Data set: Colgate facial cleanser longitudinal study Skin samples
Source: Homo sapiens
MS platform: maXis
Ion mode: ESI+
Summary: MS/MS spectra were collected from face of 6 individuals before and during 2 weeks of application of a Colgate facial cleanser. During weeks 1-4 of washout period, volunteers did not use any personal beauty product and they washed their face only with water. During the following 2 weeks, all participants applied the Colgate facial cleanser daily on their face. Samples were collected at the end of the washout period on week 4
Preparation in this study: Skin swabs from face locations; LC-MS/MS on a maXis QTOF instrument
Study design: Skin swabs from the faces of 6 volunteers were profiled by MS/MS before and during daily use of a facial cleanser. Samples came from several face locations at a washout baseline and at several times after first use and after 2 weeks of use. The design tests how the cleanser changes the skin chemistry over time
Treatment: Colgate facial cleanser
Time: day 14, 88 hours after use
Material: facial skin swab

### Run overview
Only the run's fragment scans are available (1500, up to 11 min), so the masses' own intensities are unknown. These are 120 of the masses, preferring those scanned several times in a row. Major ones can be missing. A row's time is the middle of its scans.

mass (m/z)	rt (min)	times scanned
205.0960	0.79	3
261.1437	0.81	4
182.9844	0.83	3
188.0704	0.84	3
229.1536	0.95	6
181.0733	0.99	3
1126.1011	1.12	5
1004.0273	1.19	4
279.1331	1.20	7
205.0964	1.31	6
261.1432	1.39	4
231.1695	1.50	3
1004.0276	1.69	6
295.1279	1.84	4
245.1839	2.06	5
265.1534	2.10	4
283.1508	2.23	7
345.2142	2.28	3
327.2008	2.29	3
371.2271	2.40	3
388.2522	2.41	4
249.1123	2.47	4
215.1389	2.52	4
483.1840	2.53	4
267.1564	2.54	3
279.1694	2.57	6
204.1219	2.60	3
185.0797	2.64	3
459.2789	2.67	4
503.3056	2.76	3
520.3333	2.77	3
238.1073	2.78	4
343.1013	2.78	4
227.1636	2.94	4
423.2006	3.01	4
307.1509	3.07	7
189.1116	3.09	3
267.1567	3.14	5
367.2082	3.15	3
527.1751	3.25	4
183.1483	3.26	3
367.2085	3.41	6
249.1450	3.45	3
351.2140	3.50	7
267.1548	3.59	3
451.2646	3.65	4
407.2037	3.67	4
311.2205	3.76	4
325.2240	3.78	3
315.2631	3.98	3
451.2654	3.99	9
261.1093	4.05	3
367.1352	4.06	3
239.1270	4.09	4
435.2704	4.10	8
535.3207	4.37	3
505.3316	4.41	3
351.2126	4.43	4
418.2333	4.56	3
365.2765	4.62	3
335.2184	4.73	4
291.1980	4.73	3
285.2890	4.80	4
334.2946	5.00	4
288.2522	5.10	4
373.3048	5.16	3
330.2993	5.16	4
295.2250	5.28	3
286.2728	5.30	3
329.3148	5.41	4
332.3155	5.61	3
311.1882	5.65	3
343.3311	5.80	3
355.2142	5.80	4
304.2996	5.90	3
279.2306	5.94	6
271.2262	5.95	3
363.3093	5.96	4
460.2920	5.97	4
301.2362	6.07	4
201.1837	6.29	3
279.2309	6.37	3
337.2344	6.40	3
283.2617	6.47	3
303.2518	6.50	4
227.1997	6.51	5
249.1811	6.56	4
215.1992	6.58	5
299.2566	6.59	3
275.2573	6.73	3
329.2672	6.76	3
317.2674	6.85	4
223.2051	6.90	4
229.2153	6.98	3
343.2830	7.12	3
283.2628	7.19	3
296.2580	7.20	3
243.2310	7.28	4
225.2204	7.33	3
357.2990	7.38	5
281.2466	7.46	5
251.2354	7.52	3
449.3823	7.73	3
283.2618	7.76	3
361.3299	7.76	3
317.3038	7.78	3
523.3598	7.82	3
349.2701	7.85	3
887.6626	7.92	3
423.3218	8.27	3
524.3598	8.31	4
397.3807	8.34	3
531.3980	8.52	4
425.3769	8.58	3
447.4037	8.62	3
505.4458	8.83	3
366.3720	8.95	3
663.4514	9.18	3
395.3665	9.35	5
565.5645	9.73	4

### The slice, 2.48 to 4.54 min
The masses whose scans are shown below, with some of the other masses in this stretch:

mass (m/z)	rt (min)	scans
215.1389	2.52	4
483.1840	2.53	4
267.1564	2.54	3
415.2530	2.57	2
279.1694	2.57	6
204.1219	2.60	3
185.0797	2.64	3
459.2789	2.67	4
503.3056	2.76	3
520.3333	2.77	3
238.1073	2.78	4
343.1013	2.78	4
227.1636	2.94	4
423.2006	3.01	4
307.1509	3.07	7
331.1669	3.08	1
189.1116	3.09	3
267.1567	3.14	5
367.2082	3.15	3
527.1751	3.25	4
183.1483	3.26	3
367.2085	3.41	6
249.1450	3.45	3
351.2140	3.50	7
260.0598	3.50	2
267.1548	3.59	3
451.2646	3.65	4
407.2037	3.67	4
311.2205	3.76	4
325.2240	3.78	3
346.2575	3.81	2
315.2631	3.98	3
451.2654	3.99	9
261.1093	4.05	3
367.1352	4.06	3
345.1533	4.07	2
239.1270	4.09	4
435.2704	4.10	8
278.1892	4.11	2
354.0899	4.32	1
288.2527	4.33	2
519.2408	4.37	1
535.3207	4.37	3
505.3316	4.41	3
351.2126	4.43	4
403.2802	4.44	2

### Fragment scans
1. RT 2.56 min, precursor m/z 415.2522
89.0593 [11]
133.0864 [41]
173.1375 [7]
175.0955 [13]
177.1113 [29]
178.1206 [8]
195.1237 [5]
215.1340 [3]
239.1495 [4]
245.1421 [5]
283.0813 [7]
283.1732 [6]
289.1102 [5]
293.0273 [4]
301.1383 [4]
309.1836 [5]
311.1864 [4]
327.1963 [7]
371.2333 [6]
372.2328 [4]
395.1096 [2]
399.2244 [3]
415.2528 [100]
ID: Formula C18H38O10, ion [M+H]+. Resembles Nonaethylene glycol (OCCOCCOCCOCCOCCOCCOCCOCCOCCO) but not peak for peak; possibly an isomer. Class: Organic oxygen compounds > Organooxygen compounds.
Annotated peaks:
- m/z 89.0593 C4H9O2+
- m/z 133.0864 C6H13O3+
- m/z 175.0955 C8H15O4+
- m/z 177.1113 C8H17O4+
- m/z 195.1237 C8H19O5+
- m/z 239.1495 C10H23O6+
- m/z 283.1732 C12H27O7+
- m/z 415.2528 C18H39O10+ (precursor)

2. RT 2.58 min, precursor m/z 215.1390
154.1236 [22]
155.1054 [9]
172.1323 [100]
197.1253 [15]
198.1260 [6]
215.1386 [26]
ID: Ion C10H19N2O3+, likely [M+H]+ of C10H18N2O3; structure open. (p = 0.98).
Annotated peaks:
- m/z 154.1236 C9H16NO+
- m/z 155.1054 C9H15O2+
- m/z 172.1323 C9H18NO2+
- m/z 215.1386 C10H19N2O3+ (precursor)
Chance of each structure for C10H18N2O3 [M+H]+:
- Dethiobiotin, CC1NC(=O)NC1CCCCCC(=O)O (0.25)
- other (0.75)

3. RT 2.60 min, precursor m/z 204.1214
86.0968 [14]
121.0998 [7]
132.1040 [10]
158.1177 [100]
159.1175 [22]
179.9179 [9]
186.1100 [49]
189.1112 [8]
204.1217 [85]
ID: Composition C9H18NO4+; not identified further. (p = 0.92). Class: Carboxylic acids and derivatives.
Annotated peaks:
- m/z 86.0968 C5H12N+
- m/z 158.1177 C8H16NO2+
- m/z 204.1217 C9H18NO4+ (precursor)

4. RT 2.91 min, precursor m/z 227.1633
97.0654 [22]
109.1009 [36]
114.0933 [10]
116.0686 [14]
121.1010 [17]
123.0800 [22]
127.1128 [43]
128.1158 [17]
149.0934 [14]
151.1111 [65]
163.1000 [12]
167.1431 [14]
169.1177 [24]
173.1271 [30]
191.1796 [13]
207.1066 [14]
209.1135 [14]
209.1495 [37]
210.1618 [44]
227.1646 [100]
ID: Composition C13H23O3+; not identified further. (p = 0.97).
Annotated peaks:
- m/z 97.0654 C6H9O+
- m/z 109.1009 C8H13+
- m/z 121.1010 C9H13+
- m/z 123.0800 C8H11O+
- m/z 127.1128 C8H15O+
- m/z 151.1111 C10H15O+
- m/z 167.1431 C11H19O+
- m/z 227.1646 C13H23O3+ (precursor)

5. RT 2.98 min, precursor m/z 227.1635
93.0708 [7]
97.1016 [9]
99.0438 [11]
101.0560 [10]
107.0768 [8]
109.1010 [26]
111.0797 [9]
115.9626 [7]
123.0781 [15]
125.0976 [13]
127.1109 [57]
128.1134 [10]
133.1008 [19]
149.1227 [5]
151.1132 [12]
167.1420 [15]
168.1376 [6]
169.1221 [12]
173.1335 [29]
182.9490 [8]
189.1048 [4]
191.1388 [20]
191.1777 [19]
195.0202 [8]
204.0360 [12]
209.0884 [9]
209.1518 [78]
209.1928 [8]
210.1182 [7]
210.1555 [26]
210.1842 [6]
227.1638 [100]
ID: Ion C13H23O3+, likely [M+H]+ of C13H22O3; structure open. (p = 0.94).
Annotated peaks:
- m/z 93.0708 C7H9+
- m/z 97.1016 C7H13+
- m/z 99.0438 C5H7O2+
- m/z 109.1010 C8H13+
- m/z 111.0797 C7H11O+
- m/z 127.1109 C8H15O+
- m/z 133.1008 C10H13+
- m/z 167.1420 C11H19O+
- m/z 169.1221 C10H17O2+
- m/z 173.1335 C13H17+
- m/z 209.1518 C13H21O2+
- m/z 227.1638 C13H23O3+ (precursor)
Chance of each structure for C13H22O3 [M+H]+:
- 6,6-dimethyl-2,5,10-undecanetrione, CC(=O)CCCC(C)(C)C(=O)CCC(C)=O (0.12)
- other (0.88)

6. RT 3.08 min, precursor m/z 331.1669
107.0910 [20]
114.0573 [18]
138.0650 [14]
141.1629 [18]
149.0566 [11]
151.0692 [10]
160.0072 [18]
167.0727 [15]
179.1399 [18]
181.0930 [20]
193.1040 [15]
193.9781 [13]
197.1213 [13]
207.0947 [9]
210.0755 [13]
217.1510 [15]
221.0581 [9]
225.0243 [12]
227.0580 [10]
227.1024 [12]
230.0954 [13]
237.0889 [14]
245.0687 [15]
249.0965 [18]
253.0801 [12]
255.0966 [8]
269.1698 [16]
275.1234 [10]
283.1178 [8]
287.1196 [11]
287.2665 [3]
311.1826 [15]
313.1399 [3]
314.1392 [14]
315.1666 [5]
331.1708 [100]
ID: Mass differences fit NH3 to 314.1392. Low-mass fragments fit 141.1629 C10H21+. No formula scored well. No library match.

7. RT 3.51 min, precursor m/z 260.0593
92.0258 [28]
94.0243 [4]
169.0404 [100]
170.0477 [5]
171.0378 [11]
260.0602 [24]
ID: Ranked ion formulas (unconfirmed): C12H16Cl2NO+ 0.22. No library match.

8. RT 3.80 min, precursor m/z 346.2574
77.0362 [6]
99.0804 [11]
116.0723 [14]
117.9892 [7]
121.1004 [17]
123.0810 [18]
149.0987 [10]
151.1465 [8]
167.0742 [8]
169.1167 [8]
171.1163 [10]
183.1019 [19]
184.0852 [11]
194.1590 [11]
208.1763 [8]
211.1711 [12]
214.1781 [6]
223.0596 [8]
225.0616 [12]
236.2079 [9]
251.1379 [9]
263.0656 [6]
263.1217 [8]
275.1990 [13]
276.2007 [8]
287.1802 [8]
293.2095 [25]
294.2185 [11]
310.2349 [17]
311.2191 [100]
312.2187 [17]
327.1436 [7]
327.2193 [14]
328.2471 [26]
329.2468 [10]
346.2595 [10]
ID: Ion formula probably C18H36NO5+. (p = 0.86).
Annotated peaks:
- m/z 99.0804 C6H11O+
- m/z 121.1004 C9H13+
- m/z 123.0810 C8H11O+
- m/z 171.1163 C13H15+
- m/z 183.1019 C10H15O3+
- m/z 214.1781 C12H24NO2+
- m/z 275.1990 C18H27O2+
- m/z 293.2095 C18H29O3+
- m/z 310.2349 C18H32NO3+
- m/z 311.2191 C18H31O4+
- m/z 312.2187 C17H30NO4+
- m/z 328.2471 C18H34NO4+
- m/z 346.2595 C18H36NO5+ (precursor)

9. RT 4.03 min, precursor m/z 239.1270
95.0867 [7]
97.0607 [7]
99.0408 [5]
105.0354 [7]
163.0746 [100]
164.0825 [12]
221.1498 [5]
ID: Ion C13H19O4+, likely [M+H]+ of C13H18O4; structure open. (p = 0.97). Class: Benzene and substituted derivatives.
Annotated peaks:
- m/z 95.0867 C7H11+
- m/z 163.0746 C10H11O2+

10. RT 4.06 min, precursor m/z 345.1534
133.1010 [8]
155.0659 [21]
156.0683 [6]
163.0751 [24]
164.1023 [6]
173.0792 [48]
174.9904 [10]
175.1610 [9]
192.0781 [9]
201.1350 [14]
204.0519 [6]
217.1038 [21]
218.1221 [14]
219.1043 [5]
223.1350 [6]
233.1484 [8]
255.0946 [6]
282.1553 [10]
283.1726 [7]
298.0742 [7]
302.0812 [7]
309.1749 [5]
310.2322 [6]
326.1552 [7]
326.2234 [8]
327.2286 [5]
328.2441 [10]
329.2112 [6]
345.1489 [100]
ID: Possibly a dimer of the ion at 173.0792. Mass differences fit HCl to 309.1749. Low-mass fragments fit 133.1010 C10H13+. No formula scored well. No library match.

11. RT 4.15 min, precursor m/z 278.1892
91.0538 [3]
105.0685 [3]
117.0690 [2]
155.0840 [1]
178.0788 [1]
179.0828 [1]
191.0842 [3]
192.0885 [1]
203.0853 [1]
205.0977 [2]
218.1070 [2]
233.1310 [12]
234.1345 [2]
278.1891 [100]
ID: Composition C20H24N+; not identified further. (p = 1.00). Class: Dibenzocycloheptenes.
Annotated peaks:
- m/z 91.0538 C7H7+
- m/z 105.0685 C8H9+
- m/z 117.0690 C9H9+
- m/z 155.0840 C12H11+
- m/z 191.0842 C15H11+
- m/z 233.1310 C18H17+
- m/z 278.1891 C20H24N+ (precursor)

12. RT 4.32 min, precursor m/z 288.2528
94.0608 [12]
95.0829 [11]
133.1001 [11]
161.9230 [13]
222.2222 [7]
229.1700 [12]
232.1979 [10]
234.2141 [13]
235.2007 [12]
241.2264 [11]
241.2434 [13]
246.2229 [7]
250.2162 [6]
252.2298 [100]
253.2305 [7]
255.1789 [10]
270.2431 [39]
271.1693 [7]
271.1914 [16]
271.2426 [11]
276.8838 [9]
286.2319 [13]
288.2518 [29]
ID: Composition C16H34NO3+; not identified further. (p = 0.97).
Annotated peaks:
- m/z 133.1001 C10H13+
- m/z 222.2222 C15H28N+
- m/z 252.2298 C16H30NO+
- m/z 270.2431 C16H32NO2+
- m/z 288.2518 C16H34NO3+ (precursor)

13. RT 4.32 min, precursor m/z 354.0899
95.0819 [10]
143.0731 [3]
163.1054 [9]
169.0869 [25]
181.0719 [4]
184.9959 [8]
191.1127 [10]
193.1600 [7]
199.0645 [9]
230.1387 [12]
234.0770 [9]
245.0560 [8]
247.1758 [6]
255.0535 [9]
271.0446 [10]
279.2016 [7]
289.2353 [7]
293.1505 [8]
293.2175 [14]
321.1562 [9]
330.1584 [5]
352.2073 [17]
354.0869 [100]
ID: Ion formula probably C18H16N3O3S+.

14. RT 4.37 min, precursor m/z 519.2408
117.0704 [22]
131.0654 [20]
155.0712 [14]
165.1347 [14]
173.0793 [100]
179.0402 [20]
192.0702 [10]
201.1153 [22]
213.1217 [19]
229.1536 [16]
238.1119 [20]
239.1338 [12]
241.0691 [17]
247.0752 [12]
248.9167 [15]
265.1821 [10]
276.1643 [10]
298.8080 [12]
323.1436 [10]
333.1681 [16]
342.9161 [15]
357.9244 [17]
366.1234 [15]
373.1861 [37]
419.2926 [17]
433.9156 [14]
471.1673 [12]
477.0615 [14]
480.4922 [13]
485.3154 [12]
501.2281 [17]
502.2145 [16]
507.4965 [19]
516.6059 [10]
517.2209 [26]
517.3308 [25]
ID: Mass differences fit NH3 to 502.2145, H2O to 501.2281. Ranked ion formulas (unconfirmed): C27H34F3N4OS+ 0.78; C26H33F2N4O5+ 0.15. Top candidate: [M+H]+ of C27H33F3N4OS. Under C27H34F3N4OS+: assigned ions: 502.2145 C27H31F3N3OS+, 501.2281 C27H32F3N4S+, 366.1234 C18H19F3N3S+, 323.1436 C21H23OS+, 247.0752 C12H14F3S+, 229.1536 C9H20F3N2O+, 173.0793 C9H14FS+, 155.0712 C6H8FN4+, 131.0654 C7H9F2+. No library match.

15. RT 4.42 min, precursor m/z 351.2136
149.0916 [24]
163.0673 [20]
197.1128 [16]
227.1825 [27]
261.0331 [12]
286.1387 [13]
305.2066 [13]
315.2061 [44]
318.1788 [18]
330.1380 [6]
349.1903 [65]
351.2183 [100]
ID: Ion formula probably C20H31O5+. A better scan would help confirm this. Some main peaks are unassigned, so the spectrum may be mixed.

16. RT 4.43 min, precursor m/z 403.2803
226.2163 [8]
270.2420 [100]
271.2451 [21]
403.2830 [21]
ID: Ion formula probably C20H39N2O6+. (p = 0.52).
Annotated peaks:
- m/z 226.2163 C14H28NO+
- m/z 270.2420 C16H32NO2+
- m/z 403.2830 C20H39N2O6+ (precursor)
Chance of each structure for C20H38N2O6 [M+H]+:
- CCCCCCCCCCCC(=O)N(CCO)CCN(CC(=O)O)CC(=O)O (0.43)
- other (0.57)

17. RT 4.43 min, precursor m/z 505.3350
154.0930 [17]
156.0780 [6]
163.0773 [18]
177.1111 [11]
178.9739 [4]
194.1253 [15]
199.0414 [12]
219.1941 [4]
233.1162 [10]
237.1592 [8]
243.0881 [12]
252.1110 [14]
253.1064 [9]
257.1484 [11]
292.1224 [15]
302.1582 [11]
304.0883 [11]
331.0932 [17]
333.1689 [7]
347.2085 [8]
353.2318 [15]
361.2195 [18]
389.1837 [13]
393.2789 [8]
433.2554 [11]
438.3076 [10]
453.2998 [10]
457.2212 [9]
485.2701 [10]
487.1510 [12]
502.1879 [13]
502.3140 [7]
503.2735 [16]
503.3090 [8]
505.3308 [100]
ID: Ion formula probably C24H50NaO9+. This ion alone may not settle the call.

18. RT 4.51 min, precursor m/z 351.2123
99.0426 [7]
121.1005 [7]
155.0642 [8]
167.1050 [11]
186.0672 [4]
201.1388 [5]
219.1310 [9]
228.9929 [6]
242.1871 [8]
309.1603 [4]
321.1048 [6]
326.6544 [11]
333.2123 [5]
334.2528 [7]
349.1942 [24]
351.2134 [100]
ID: Ion formula probably C18H32NaO5+. This ion alone may not settle the call.

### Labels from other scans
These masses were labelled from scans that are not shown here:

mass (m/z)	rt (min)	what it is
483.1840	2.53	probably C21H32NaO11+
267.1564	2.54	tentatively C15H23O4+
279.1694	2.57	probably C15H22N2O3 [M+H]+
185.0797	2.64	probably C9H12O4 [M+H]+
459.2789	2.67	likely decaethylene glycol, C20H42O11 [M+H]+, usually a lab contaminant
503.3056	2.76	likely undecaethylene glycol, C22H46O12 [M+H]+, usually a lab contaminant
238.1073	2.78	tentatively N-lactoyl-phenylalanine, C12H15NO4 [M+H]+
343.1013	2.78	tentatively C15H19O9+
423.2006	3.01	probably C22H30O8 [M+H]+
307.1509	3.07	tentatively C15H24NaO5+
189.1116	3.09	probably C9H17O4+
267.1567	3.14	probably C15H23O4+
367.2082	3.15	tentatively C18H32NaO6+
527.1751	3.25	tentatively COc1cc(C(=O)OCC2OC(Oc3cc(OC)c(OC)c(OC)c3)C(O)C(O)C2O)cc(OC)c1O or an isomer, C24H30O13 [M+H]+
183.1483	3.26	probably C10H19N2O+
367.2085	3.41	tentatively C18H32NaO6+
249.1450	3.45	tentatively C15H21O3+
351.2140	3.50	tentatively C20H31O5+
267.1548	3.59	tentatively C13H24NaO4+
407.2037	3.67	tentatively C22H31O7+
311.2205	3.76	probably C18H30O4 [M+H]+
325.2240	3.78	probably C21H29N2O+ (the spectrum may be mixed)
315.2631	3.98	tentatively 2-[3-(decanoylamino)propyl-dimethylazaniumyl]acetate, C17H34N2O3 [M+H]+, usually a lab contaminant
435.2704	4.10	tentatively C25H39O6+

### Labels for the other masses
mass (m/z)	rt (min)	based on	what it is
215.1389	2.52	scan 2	probably C10H18N2O3 [M+H]+
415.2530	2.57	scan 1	tentatively Nonaethylene glycol or an isomer, C18H38O10 [M+H]+, usually a lab contaminant
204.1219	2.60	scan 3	C9H18NO4+
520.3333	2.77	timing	probably [M+NH4]+ of the molecule that gives 503.3056 (likely undecaethylene glycol), usually a lab contaminant
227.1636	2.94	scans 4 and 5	probably C13H22O3 [M+H]+
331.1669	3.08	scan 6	unlabelled
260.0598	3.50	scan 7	unlabelled
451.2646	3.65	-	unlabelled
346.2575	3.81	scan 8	tentatively C18H36NO5+
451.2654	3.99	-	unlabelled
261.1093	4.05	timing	probably [M+Na]+ of the molecule that gives 239.1270 (C13H18O4)
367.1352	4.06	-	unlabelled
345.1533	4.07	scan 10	unlabelled
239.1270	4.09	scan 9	probably C13H18O4 [M+H]+
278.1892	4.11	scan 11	C20H24N+
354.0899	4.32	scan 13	tentatively C18H16N3O3S+
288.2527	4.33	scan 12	C16H34NO3+
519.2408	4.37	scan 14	unlabelled
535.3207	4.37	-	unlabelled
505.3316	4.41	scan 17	tentatively C24H50NaO9+
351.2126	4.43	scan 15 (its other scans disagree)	tentatively C20H31O5+ (the spectrum may be mixed)
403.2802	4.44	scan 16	tentatively C20H39N2O6+

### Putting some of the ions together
- At 2.76 min, 2 masses probably come from one molecule, likely undecaethylene glycol (C22H46O12), usually a lab contaminant: 503.3056 [M+H]+ and 520.3333 [M+NH4]+.
- At 4.09 min, 2 masses probably come from one molecule, C13H18O4: 239.1270 [M+H]+ and 261.1093 [M+Na]+.